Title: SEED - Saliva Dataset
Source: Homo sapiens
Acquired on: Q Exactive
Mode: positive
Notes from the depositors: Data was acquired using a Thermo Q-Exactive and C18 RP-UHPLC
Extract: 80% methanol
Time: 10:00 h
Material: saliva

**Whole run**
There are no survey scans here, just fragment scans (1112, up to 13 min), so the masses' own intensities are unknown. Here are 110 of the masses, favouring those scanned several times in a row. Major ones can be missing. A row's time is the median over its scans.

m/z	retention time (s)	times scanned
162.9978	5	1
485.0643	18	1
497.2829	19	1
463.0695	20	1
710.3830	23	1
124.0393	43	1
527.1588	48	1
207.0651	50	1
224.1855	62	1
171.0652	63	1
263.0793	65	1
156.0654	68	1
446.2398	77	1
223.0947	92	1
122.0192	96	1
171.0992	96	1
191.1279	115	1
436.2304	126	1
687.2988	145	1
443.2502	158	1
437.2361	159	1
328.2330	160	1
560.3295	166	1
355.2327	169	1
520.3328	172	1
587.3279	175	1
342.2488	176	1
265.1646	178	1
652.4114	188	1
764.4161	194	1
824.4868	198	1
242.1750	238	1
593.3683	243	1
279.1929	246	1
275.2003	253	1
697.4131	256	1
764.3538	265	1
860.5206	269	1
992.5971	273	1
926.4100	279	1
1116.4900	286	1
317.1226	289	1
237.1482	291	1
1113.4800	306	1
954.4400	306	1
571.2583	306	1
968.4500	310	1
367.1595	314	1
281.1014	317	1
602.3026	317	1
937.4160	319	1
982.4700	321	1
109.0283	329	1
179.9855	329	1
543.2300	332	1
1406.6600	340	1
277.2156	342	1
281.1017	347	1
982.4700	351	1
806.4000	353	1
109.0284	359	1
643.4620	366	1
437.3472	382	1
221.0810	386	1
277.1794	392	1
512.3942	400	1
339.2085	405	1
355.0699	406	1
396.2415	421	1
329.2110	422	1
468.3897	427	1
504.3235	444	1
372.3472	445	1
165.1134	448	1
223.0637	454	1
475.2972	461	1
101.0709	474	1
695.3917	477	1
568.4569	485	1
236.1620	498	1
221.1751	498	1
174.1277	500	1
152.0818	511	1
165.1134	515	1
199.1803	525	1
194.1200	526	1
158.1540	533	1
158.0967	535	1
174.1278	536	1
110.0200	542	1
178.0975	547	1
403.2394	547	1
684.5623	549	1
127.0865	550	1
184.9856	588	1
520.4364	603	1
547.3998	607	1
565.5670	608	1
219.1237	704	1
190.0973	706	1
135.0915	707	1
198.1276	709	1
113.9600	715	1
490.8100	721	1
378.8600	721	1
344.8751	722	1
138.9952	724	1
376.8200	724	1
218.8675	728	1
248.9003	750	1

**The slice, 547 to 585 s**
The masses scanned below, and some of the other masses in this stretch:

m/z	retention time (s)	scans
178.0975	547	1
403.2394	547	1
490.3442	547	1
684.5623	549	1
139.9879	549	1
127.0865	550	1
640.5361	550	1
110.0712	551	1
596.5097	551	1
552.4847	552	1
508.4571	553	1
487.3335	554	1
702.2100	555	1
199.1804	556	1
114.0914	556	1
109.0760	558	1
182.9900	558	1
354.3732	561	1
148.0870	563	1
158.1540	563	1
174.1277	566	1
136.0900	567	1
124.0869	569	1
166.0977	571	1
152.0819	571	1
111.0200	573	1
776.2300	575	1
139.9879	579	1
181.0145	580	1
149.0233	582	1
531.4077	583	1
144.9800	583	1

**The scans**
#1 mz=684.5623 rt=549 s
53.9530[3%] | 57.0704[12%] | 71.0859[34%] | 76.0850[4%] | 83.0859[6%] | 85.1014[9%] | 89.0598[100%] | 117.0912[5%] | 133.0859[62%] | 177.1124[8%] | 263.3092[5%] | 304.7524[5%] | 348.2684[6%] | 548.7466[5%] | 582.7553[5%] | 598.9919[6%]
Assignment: [M+NH4]+ of C36H74O10; a weak lead is CCCCCCCCCCCCCCCCCCOCCOCCOCCOCCOCCOCCOCCOCCOCCO or something close to it. Estimated probability 0.66. Likely class: Organooxygen compounds.
Assigned peaks:
57.0704: C4H9+
71.0859: C5H11+
83.0859: C6H11+
85.1014: C6H13+
117.0912: C6H13O2+
348.2684: C25H34N+

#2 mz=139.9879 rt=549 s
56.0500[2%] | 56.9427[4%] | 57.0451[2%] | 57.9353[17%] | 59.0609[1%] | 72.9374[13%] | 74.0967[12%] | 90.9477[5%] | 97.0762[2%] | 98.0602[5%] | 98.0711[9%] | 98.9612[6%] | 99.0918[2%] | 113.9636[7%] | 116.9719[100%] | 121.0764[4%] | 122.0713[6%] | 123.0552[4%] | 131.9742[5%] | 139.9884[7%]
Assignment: Probably not a sample metabolite as such: nickel adduct ion, NiC4H6N2+. Estimated probability 0.60.

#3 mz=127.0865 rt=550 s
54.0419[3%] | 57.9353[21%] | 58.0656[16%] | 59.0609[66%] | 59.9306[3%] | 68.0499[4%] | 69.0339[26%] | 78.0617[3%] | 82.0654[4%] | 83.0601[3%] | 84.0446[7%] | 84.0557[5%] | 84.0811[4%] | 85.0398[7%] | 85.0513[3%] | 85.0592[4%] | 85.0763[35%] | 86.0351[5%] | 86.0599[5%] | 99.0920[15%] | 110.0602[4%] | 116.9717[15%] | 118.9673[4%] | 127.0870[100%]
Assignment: Ion C6H11N2O+, likely [M+H]+ of C6H10N2O; structure open. Estimated probability 0.90.
Possible structures for C6H10N2O [M+H]+ (probability):
45% 2,4-dimethyl-4,5-dihydro-1H-pyrimidin-6-one, CC1=NC(C)CC(=O)N1
6% 2-methyl-1,4,5,6-tetrahydro-1,3-diazepin-7-one, CC1=NCCCC(=O)N1
49% other
Assigned peaks:
58.0656: C3H8N+
59.0609: C2H7N2+
68.0499: C4H6N+
69.0339: C4H5O+
82.0654: C5H8N+
83.0601: C4H7N2+
84.0446: C4H6NO+
84.0811: C5H10N+
85.0398: C3H5N2O+
85.0763: C4H9N2+
86.0599: C4H8NO+
99.0920: C5H11N2+
110.0602: C6H8NO+
127.0870: C6H11N2O+ (precursor)

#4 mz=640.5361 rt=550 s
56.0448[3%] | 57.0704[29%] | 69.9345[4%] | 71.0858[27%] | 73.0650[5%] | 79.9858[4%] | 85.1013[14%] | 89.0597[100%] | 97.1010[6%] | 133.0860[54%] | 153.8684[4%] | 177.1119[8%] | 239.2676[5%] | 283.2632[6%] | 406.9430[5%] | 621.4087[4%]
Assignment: [M+NH4]+ of C34H70O9; a weak lead is CCCCCCCCCCCCCCCCCCOCCOCCOCCOCCOCCOCCOCCOCCO or something close to it. Estimated probability 0.61. Likely class: Organooxygen compounds.
Assigned peaks:
57.0704: C4H9+
71.0858: C5H11+
73.0650: C4H9O+
85.1013: C6H13+
97.1010: C7H13+
283.2632: C18H35O2+

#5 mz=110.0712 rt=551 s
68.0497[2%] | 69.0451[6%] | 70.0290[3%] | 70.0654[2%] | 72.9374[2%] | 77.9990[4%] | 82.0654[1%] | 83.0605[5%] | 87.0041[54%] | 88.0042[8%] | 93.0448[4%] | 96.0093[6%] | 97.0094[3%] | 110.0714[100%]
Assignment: Ion C5H8N3+, likely [M+H]+ of C5H7N3; structure open.

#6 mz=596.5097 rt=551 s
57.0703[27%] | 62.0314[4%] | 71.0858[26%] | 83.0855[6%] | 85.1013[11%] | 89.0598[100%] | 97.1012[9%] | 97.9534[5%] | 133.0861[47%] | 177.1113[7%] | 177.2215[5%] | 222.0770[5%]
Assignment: Ion C32H70NO8+, likely [M+NH4]+ of C32H66O8; structure open. Estimated probability 0.84. Likely class: Organooxygen compounds.
Possible structures for C32H66O8 [M+NH4]+ (probability):
49% CCCCCCCCCCCCCCCCCCOCCOCCOCCOCCOCCOCCOCCO
51% other
Assigned peaks:
57.0703: C4H9+
71.0858: C5H11+
83.0855: C6H11+
85.1013: C6H13+
97.1012: C7H13+

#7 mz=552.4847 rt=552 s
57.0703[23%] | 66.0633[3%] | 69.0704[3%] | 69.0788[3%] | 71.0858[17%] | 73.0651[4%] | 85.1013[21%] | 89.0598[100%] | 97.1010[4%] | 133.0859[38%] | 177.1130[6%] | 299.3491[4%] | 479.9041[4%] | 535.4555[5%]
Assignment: [M+NH4]+ of C30H62O7; a weak lead is CCCCCCCCCCCCCCCCCCOCCOCCOCCOCCOCCOCCO or something close to it. Estimated probability 0.66. Likely class: Organooxygen compounds.
Assigned peaks:
57.0703: C4H9+
71.0858: C5H11+
73.0651: C4H9O+
85.1013: C6H13+
535.4555: C30H63O7+

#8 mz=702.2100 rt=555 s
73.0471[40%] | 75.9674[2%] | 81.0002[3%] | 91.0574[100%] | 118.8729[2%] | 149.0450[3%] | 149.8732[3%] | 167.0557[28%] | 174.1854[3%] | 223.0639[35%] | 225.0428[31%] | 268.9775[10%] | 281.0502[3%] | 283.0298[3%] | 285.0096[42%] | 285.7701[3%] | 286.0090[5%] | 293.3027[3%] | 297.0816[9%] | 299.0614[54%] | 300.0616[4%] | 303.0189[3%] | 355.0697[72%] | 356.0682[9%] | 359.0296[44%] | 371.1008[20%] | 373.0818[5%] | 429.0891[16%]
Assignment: Likely siloxane background ion. Estimated probability 0.95.

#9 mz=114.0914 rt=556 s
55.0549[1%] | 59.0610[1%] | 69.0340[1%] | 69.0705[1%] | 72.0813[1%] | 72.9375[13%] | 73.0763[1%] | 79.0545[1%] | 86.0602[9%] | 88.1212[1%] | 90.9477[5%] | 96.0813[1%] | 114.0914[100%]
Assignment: The ion is C6H12NO+.

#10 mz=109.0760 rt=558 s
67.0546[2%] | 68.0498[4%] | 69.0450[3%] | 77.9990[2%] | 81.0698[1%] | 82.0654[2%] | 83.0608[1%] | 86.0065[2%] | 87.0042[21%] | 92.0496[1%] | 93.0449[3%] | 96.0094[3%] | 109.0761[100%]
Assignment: Ion C6H9N2+, likely [M+H]+ of C6H8N2; structure open.

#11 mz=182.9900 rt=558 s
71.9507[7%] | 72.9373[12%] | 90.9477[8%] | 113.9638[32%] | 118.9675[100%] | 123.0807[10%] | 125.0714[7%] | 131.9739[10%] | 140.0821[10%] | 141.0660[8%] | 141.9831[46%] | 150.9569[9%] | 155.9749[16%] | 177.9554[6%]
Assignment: Likely inorganic or metal-containing ion. Estimated probability 0.80.

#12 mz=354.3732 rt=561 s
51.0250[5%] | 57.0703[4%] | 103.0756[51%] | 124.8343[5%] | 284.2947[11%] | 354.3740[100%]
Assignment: Best ion formula, uncertain: C23H48NO+.

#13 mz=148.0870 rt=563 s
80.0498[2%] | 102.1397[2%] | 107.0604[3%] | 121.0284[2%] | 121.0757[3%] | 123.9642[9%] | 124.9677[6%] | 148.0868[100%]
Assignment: Best ion formula, uncertain: C8H10N3+.

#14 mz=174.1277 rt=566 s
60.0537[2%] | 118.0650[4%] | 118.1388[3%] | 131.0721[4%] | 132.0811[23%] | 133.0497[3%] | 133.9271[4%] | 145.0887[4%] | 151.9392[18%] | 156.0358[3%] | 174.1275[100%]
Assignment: [M+H]+ of C12H15N, probably 2,2,4-Trimethyl-1,2-dihydroquinoline, CC1=CC(C)(C)Nc2ccccc21. Estimated probability 0.76.
Possible structures for C12H15N [M+H]+ (probability):
76% 2,2,4-Trimethyl-1,2-dihydroquinoline, CC1=CC(C)(C)Nc2ccccc21
24% other
Assigned peaks:
118.0650: C8H8N+
131.0721: C9H9N+•
132.0811: C9H10N+
145.0887: C10H11N+•
174.1275: C12H16N+ (precursor)

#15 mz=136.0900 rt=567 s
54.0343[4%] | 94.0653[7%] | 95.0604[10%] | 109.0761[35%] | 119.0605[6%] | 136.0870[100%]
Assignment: Not annotated.

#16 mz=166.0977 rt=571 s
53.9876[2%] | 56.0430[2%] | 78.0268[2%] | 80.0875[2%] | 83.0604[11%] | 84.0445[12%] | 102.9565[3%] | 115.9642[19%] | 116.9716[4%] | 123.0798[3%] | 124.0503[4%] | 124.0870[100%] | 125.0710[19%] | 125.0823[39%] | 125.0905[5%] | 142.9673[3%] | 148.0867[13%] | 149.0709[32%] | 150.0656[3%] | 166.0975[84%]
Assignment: Ion C8H12N3O+, likely [M+H]+ of C8H11N3O; structure open. Estimated probability 0.85.
Possible structures for C8H11N3O [M+H]+ (probability):
9% N-(2,5-dimethylpyrimidin-4-yl)acetamide, CC(=O)Nc1nc(C)ncc1C (in silico)
4% CC(=O)Nc1cnc(C)nc1C (in silico)
4% CC(=O)Nc1nc(C)cnc1C (in silico)
83% other
Assigned peaks:
83.0604: C4H7N2+
84.0445: C4H6NO+
124.0503: C5H6N3O+
124.0870: C6H10N3+
125.0710: C6H9N2O+
148.0867: C8H10N3+
149.0709: C8H9N2O+
166.0975: C8H12N3O+ (precursor)

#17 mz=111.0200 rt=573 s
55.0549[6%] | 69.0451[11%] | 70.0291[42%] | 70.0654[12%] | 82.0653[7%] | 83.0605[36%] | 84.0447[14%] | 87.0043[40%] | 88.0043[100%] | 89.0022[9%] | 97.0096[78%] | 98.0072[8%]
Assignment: Unassigned.

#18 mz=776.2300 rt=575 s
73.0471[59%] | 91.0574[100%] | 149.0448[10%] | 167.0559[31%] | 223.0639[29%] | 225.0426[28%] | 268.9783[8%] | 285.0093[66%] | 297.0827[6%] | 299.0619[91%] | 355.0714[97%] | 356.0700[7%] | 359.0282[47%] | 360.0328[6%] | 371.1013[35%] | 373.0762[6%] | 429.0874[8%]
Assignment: Likely siloxane background ion. Estimated probability 0.95.

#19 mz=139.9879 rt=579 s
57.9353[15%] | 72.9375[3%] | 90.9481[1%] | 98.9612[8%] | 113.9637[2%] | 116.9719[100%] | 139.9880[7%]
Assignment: Likely inorganic or metal-containing ion. Estimated probability 0.80.

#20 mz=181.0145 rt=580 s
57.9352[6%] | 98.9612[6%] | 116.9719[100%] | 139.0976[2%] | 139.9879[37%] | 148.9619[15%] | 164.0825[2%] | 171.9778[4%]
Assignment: Likely inorganic or metal-containing ion. Estimated probability 0.80.

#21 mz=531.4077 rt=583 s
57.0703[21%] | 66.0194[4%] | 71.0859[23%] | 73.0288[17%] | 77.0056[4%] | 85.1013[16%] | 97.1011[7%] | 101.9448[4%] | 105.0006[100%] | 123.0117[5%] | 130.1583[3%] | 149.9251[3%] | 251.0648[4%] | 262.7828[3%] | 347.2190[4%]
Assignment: Likely CCCCCCCCCCCCOC(=O)CCSCCC(=O)OCCCCCCC(O)CCCCC or a close isomer (C30H58O5S, [M+H]+). Estimated probability 0.85. Likely class: Carboxylic acids and derivatives.
Assigned peaks:
57.0703: C4H9+
71.0859: C5H11+
73.0288: C3H5O2+
77.0056: C2H5OS+
85.1013: C6H13+
97.1011: C7H13+
105.0006: C3H5O2S+
123.0117: C3H7O3S+

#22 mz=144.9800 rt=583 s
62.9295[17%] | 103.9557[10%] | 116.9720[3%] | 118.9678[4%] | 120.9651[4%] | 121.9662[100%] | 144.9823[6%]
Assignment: Likely inorganic or metal-containing ion. Estimated probability 0.80.

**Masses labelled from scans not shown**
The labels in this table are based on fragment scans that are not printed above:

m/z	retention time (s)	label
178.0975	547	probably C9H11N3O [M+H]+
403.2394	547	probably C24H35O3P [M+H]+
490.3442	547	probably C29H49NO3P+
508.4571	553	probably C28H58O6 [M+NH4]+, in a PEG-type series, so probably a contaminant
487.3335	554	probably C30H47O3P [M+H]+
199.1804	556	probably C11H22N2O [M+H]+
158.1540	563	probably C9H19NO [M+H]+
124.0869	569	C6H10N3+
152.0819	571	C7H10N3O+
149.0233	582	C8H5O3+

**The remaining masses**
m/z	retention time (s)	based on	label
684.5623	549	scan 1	tentatively CCCCCCCCCCCCCCCCCCOCCOCCOCCOCCOCCOCCOCCOCCOCCO or an isomer, C36H74O10 [M+NH4]+, usually a lab contaminant
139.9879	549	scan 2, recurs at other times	probably a nickel adduct ion (perhaps background, or a peak's tail)
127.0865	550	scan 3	probably C6H10N2O [M+H]+
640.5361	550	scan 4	tentatively CCCCCCCCCCCCCCCCCCOCCOCCOCCOCCOCCOCCOCCOCCO or an isomer, C34H70O9 [M+NH4]+, usually a lab contaminant
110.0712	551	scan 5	probably C5H7N3 [M+H]+
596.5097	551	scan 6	probably C32H66O8 [M+NH4]+, in a PEG-type series, so probably a contaminant
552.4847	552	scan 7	tentatively CCCCCCCCCCCCCCCCCCOCCOCCOCCOCCOCCOCCO or an isomer, C30H62O7 [M+NH4]+, usually a lab contaminant
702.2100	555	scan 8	probably a siloxane background ion
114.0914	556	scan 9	probably C6H12NO+
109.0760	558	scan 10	probably C6H8N2 [M+H]+
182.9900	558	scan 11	probably an inorganic or metal-containing ion
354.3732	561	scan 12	tentatively C23H48NO+
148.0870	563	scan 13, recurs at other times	tentatively C8H10N3+ (perhaps background, or a peak's tail)
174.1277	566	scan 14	likely 2,2,4-Trimethyl-1,2-dihydroquinoline, C12H15N [M+H]+, usually a lab contaminant
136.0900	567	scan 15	unlabelled
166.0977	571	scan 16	probably C8H11N3O [M+H]+
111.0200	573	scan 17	unlabelled
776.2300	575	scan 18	probably a siloxane background ion
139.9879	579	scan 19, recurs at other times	probably an inorganic or metal-containing ion (perhaps background, or a peak's tail)
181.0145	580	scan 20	probably an inorganic or metal-containing ion
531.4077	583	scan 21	likely CCCCCCCCCCCCOC(=O)CCSCCC(=O)OCCCCCCC(O)CCCCC or an isomer, C30H58O5S [M+H]+, usually a lab contaminant
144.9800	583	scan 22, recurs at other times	probably an inorganic or metal-containing ion (perhaps background, or a peak's tail)